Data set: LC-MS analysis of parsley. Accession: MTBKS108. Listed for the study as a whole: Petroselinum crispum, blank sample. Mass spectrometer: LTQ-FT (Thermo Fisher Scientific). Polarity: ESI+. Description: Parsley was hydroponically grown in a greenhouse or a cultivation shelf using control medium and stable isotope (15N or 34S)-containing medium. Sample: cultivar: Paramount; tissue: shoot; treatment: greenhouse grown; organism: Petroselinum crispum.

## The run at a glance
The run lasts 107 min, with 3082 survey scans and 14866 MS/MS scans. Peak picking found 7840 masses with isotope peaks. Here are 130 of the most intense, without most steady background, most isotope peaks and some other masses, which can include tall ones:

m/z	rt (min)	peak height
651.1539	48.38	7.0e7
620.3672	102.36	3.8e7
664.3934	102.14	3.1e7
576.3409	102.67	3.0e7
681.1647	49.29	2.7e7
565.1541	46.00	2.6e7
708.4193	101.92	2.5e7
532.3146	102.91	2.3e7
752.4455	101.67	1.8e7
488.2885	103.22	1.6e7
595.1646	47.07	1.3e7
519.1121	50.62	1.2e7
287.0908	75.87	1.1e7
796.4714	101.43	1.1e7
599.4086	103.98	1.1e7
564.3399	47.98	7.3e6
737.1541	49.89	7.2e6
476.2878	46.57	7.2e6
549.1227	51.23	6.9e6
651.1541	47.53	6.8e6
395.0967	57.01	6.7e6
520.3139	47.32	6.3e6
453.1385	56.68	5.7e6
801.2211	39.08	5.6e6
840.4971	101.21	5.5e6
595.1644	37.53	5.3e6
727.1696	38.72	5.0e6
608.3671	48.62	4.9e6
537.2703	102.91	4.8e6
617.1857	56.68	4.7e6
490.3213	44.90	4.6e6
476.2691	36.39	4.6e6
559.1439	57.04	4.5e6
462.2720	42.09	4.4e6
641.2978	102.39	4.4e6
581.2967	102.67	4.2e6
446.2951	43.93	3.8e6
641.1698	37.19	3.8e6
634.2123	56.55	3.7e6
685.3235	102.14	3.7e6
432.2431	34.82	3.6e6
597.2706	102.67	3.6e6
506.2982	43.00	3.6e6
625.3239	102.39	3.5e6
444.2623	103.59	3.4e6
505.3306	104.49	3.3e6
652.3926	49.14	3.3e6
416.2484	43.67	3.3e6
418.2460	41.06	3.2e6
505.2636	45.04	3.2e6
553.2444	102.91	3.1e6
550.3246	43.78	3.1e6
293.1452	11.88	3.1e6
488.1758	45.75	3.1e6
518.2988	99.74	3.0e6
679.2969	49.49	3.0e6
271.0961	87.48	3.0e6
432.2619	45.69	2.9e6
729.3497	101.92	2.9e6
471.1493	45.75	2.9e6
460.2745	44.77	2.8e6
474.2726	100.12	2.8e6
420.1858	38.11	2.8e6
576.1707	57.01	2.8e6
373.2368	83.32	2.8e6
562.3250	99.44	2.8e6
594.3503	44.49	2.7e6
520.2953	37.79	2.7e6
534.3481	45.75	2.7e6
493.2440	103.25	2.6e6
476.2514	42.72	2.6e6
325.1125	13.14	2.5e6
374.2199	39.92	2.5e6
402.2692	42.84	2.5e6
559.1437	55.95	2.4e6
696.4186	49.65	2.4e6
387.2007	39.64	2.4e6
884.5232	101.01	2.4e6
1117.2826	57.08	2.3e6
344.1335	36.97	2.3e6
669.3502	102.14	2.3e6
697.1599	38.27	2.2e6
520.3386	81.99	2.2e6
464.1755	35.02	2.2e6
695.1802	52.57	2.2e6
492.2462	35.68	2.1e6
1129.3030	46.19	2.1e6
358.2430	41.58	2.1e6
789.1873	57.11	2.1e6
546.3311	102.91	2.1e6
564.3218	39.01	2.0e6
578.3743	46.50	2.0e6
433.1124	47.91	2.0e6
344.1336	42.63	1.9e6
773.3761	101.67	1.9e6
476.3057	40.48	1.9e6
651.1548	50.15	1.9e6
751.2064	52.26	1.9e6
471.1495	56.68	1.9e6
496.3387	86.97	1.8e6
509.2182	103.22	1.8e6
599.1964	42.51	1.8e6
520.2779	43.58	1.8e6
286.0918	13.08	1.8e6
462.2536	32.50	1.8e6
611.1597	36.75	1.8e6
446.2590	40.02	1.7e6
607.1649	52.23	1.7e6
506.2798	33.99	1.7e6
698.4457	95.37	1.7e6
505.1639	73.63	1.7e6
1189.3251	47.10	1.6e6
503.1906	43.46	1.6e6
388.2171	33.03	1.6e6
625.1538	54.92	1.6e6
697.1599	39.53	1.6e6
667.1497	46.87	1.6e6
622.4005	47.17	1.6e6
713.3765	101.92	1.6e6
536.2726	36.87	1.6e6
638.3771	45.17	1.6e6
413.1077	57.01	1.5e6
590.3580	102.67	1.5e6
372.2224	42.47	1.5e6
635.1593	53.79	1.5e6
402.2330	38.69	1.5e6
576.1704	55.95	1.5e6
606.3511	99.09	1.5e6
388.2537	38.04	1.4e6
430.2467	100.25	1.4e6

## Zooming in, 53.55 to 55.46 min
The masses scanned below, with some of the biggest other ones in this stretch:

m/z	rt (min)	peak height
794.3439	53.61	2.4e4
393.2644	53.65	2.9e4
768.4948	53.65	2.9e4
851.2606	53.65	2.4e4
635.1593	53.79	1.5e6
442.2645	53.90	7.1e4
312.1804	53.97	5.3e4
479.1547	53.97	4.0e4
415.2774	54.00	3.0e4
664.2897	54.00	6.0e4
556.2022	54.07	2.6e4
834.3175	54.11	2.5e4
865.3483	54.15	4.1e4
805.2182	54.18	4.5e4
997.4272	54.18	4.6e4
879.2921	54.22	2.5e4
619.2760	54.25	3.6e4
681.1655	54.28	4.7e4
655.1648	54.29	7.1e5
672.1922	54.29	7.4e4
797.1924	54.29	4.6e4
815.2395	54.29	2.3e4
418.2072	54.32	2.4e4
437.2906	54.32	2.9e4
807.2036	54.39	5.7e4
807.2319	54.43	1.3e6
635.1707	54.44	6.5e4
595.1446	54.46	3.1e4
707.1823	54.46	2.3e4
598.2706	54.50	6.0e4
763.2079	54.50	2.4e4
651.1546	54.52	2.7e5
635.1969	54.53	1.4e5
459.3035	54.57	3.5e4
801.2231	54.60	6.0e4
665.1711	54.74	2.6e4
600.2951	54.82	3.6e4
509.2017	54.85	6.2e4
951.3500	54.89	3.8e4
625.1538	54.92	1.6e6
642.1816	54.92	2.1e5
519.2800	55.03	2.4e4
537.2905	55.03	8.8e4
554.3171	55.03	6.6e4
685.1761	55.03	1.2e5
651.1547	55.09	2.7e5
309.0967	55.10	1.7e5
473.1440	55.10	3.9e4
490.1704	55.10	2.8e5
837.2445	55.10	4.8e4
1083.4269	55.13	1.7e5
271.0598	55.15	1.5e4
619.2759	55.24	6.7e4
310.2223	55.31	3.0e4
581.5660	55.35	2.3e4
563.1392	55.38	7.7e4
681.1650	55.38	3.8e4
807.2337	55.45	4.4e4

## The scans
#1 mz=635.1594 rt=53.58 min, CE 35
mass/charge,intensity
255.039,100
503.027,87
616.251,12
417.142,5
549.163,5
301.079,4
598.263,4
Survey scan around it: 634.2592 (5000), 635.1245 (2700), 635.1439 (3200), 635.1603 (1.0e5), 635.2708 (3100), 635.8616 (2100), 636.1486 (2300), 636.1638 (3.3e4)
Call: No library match. Formula candidates: C40H25F2N2O2S+, score 0.26.

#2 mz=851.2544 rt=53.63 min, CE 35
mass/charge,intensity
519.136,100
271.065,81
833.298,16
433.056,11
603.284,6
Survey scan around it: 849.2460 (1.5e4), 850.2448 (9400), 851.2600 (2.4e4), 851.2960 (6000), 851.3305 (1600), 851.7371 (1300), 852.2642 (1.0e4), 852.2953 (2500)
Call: Ion formula probably C44H44NaO16+. This scan alone may not settle the call.
Assigned peaks:
433.056 C23H13O9+
519.136 C21H27O15+

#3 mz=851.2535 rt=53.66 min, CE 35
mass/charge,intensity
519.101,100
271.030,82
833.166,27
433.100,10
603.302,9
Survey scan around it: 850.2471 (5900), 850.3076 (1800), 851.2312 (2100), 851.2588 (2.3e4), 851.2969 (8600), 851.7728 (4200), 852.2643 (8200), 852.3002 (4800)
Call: Ion formula probably C44H44NaO16+. This scan alone may not settle the call.
Assigned peaks:
271.030 C7H11O11+
519.101 C20H23O16+

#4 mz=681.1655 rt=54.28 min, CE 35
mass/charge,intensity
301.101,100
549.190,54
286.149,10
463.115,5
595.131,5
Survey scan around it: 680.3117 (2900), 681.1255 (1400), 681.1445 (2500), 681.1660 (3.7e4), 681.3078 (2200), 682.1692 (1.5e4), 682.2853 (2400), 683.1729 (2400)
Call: Ion formula probably C30H33O18+. This scan alone may not settle the call.
Assigned peaks:
301.101 C24H13+
595.131 C26H27O16+ loss of C4H6O2
Candidates for C30H32O18 [M+H]+, with the chance of each:
Chrysoeriol 7-O-(6''-malonyl-apiosyl-glucoside), COc1cc(-c2cc(=O)c3c(O)cc(OC4OC(COC(=O)CC(=O)O)C(O)C(O)C4OC4OCC(O)(CO)C4O)cc3o2)ccc1O: 0.28
not listed: 0.72

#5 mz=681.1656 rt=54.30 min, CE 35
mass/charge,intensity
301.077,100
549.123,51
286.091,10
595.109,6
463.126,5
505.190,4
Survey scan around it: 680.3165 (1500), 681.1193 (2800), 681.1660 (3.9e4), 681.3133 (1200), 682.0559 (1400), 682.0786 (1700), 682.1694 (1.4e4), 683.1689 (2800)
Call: Ion formula probably C30H33O18+.
Assigned peaks:
301.077 C9H17O11+
463.126 C22H23O11+
549.123 C25H25O14+
595.109 C29H23O14+

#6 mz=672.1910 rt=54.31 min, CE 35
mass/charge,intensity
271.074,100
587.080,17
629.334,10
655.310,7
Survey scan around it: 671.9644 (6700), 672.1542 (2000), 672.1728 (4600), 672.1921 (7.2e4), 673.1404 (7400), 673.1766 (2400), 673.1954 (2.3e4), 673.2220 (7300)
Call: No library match. Formula candidates: C32H34NO15+, score 0.38; C30H35NNaO15+, score 0.09.

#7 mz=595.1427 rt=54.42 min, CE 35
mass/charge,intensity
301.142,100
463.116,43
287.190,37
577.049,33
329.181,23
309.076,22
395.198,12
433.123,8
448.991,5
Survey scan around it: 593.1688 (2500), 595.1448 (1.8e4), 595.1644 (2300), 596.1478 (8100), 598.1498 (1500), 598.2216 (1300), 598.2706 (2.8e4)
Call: Ion formula probably C30H27O13+. This scan alone may not settle the call.

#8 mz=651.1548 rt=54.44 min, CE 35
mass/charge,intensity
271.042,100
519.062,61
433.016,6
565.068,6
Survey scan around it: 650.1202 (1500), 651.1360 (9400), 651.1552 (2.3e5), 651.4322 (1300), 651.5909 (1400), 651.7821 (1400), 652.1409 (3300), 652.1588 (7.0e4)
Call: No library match. Formula candidates: C23H32N4O16P+, score 0.17.

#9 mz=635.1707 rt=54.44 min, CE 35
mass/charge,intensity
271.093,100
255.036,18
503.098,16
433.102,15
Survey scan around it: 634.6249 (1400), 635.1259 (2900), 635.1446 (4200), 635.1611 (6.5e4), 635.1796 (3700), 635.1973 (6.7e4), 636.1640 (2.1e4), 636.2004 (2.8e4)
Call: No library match. Formula candidates: C28H31N2O15+, score 0.11.

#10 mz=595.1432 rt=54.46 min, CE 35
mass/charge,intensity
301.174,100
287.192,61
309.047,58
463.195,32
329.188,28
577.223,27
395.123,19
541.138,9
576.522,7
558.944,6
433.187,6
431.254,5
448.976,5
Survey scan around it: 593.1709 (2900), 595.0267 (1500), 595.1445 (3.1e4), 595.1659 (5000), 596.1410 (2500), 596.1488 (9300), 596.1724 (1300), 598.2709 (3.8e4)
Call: Ion formula probably C30H27O13+. This scan alone may not settle the call. Much of the strong signal is not assigned to this ion.

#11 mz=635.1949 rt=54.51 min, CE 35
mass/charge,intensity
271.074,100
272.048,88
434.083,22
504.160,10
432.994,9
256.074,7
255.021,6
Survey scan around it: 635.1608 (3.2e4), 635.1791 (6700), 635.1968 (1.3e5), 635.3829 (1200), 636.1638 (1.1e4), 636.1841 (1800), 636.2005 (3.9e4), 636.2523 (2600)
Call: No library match. Formula candidates: C25H40N4O9PS2+, score 0.13.

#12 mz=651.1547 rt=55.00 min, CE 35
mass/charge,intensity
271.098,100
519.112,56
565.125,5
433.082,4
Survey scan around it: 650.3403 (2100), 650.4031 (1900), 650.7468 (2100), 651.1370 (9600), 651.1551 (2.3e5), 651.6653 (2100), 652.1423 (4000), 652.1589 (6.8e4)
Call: Ion formula C29H31O17+; adduct and structure open. This scan alone may not settle the call.

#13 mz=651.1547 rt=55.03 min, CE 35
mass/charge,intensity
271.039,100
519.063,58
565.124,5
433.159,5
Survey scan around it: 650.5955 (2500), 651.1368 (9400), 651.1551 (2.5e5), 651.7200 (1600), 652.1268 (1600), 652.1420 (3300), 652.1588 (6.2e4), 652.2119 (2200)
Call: Ion formula C29H31O17+; adduct and structure open. This scan alone may not settle the call.
Assigned peaks:
519.063 C19H19O17+

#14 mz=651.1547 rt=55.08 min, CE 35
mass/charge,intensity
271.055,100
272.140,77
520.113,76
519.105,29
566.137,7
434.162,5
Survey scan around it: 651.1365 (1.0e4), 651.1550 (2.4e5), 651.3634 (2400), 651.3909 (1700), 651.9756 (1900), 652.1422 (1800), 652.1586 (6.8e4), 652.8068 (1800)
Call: Ion formula C29H31O17+; adduct and structure open. This scan alone may not settle the call.
Assigned peaks:
272.140 C17H20O3+•

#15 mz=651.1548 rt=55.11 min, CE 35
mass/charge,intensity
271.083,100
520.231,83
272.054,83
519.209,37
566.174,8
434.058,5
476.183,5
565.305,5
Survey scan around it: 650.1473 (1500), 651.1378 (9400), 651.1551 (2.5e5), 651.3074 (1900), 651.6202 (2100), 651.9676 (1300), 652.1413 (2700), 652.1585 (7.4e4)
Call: Ion formula C29H31O17+; adduct and structure open. This scan alone may not settle the call.

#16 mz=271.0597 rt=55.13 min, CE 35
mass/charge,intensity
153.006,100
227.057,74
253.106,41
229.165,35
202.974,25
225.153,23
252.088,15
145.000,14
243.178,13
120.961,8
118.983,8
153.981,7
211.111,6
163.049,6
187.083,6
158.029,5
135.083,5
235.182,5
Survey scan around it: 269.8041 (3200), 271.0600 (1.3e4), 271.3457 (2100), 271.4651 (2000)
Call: Ion formula probably C15H11O5+. May be an in-source fragment.

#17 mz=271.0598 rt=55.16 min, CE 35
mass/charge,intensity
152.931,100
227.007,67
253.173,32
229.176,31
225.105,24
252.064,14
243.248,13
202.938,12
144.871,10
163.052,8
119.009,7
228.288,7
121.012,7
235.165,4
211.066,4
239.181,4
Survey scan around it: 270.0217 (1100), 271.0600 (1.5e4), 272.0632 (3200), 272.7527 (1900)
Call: Ion formula C15H11O5+; adduct and structure open. May be an in-source fragment.

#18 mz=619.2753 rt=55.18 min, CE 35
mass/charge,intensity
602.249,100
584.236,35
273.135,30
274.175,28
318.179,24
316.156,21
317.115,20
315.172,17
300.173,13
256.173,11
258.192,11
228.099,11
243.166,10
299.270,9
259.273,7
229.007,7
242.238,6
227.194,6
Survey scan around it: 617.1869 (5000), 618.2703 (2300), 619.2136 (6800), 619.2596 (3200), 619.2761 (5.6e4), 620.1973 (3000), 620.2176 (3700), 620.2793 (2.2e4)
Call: Ion formula probably C33H39N4O8+.
Assigned peaks:
228.099 C9H14N3O4+
273.135 C14H17N4O2+
300.173 C22H22N+
315.172 C21H21N3+•
316.156 C18H22NO4+
317.115 C16H17N2O5+
602.249 C33H36N3O8+ loss of NH3

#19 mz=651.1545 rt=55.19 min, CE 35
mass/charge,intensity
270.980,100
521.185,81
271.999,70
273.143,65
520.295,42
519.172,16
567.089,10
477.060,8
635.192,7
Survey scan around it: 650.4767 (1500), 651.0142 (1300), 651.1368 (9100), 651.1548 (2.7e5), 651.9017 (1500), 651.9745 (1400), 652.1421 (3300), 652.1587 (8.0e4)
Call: Ion formula C29H31O17+; adduct and structure open. This scan alone may not settle the call. Much of the strong signal is not assigned to this ion.

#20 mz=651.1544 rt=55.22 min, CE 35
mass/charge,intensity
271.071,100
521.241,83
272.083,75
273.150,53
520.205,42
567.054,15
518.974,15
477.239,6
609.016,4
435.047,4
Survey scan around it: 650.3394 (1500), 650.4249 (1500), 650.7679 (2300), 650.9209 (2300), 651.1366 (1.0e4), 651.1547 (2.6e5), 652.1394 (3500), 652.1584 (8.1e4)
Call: Ion formula C29H31O17+; adduct and structure open. This scan alone may not settle the call. Much of the strong signal is not assigned to this ion.

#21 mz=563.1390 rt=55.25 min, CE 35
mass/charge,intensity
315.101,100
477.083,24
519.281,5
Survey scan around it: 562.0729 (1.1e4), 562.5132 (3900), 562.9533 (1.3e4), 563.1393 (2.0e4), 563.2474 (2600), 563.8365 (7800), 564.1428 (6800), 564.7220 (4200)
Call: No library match. Formula candidates: C26H27O14+, score 0.85. Top candidate: [M+H]+ of C26H26O14. If C26H27O14+: peaks explained: 477.083 C25H17O10+, 315.101 C21H15O3+. The spectrum may be mixed.

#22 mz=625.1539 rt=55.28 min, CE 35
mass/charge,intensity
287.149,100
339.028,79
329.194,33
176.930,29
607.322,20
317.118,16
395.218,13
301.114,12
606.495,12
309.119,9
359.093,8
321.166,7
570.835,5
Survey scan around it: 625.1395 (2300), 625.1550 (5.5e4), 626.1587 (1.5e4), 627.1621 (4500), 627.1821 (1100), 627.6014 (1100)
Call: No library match. Formula candidates: C30H34NaO9S2+, score 0.22.

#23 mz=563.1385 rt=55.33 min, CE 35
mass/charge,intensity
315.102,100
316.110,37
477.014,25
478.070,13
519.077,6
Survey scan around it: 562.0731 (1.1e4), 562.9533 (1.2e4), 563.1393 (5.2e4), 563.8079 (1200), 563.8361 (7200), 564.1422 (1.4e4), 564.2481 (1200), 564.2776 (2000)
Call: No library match. Formula candidates: C24H28NaO14+, score 0.23.

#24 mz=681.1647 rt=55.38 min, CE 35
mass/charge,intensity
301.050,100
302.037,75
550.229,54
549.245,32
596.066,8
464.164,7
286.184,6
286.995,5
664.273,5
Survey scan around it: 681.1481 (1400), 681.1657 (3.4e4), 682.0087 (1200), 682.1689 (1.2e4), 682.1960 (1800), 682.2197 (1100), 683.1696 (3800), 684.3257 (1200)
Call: Ion formula probably C30H33O18+.

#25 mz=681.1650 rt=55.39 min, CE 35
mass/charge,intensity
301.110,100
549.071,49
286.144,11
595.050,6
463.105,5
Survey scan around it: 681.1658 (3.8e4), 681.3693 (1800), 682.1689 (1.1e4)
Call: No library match. Formula candidates: C24H34N4O17P+, score 0.22.

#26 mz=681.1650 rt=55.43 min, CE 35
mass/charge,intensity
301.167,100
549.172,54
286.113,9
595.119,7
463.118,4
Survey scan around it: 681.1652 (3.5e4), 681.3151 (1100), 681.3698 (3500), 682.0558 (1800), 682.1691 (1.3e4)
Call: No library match. Formula candidates: C22H39N2O18P2+, score 0.10.

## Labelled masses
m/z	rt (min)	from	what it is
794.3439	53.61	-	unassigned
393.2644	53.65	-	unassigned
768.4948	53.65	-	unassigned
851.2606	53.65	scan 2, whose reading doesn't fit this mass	unassigned
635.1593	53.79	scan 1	unassigned
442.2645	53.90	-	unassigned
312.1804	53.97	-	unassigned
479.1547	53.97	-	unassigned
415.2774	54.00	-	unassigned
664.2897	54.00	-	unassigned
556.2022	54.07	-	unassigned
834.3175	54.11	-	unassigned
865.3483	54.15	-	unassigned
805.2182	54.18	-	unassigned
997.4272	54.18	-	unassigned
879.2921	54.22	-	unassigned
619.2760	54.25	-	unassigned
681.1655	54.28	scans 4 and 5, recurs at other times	tentatively C30H33O18+ (perhaps background, or a peak's tail)
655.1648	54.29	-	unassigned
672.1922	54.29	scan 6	unassigned
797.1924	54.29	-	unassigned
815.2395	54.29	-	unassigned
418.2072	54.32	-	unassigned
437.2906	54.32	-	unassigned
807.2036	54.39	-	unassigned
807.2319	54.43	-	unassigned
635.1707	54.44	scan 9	unassigned
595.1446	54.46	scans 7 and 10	tentatively C30H27O13+
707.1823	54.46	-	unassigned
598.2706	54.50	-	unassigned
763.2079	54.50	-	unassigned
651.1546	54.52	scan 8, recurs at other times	unassigned (perhaps background, or a peak's tail)
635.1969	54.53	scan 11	unassigned
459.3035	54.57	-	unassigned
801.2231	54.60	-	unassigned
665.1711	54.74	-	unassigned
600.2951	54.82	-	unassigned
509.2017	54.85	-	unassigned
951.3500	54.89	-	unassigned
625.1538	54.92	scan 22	unassigned
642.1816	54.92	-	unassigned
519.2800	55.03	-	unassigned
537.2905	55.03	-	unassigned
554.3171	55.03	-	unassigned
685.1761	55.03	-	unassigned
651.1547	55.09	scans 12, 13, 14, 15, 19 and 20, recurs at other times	probably C29H31O17+ (perhaps background, or a peak's tail)
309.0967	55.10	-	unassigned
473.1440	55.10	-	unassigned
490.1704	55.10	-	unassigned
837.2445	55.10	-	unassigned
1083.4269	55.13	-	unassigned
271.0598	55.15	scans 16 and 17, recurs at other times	tentatively C15H11O5+ (perhaps background, or a peak's tail)
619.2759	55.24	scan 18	tentatively C33H39N4O8+
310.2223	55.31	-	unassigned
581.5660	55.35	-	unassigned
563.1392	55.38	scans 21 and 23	unassigned
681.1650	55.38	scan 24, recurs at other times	tentatively C30H33O18+ (perhaps background, or a peak's tail)
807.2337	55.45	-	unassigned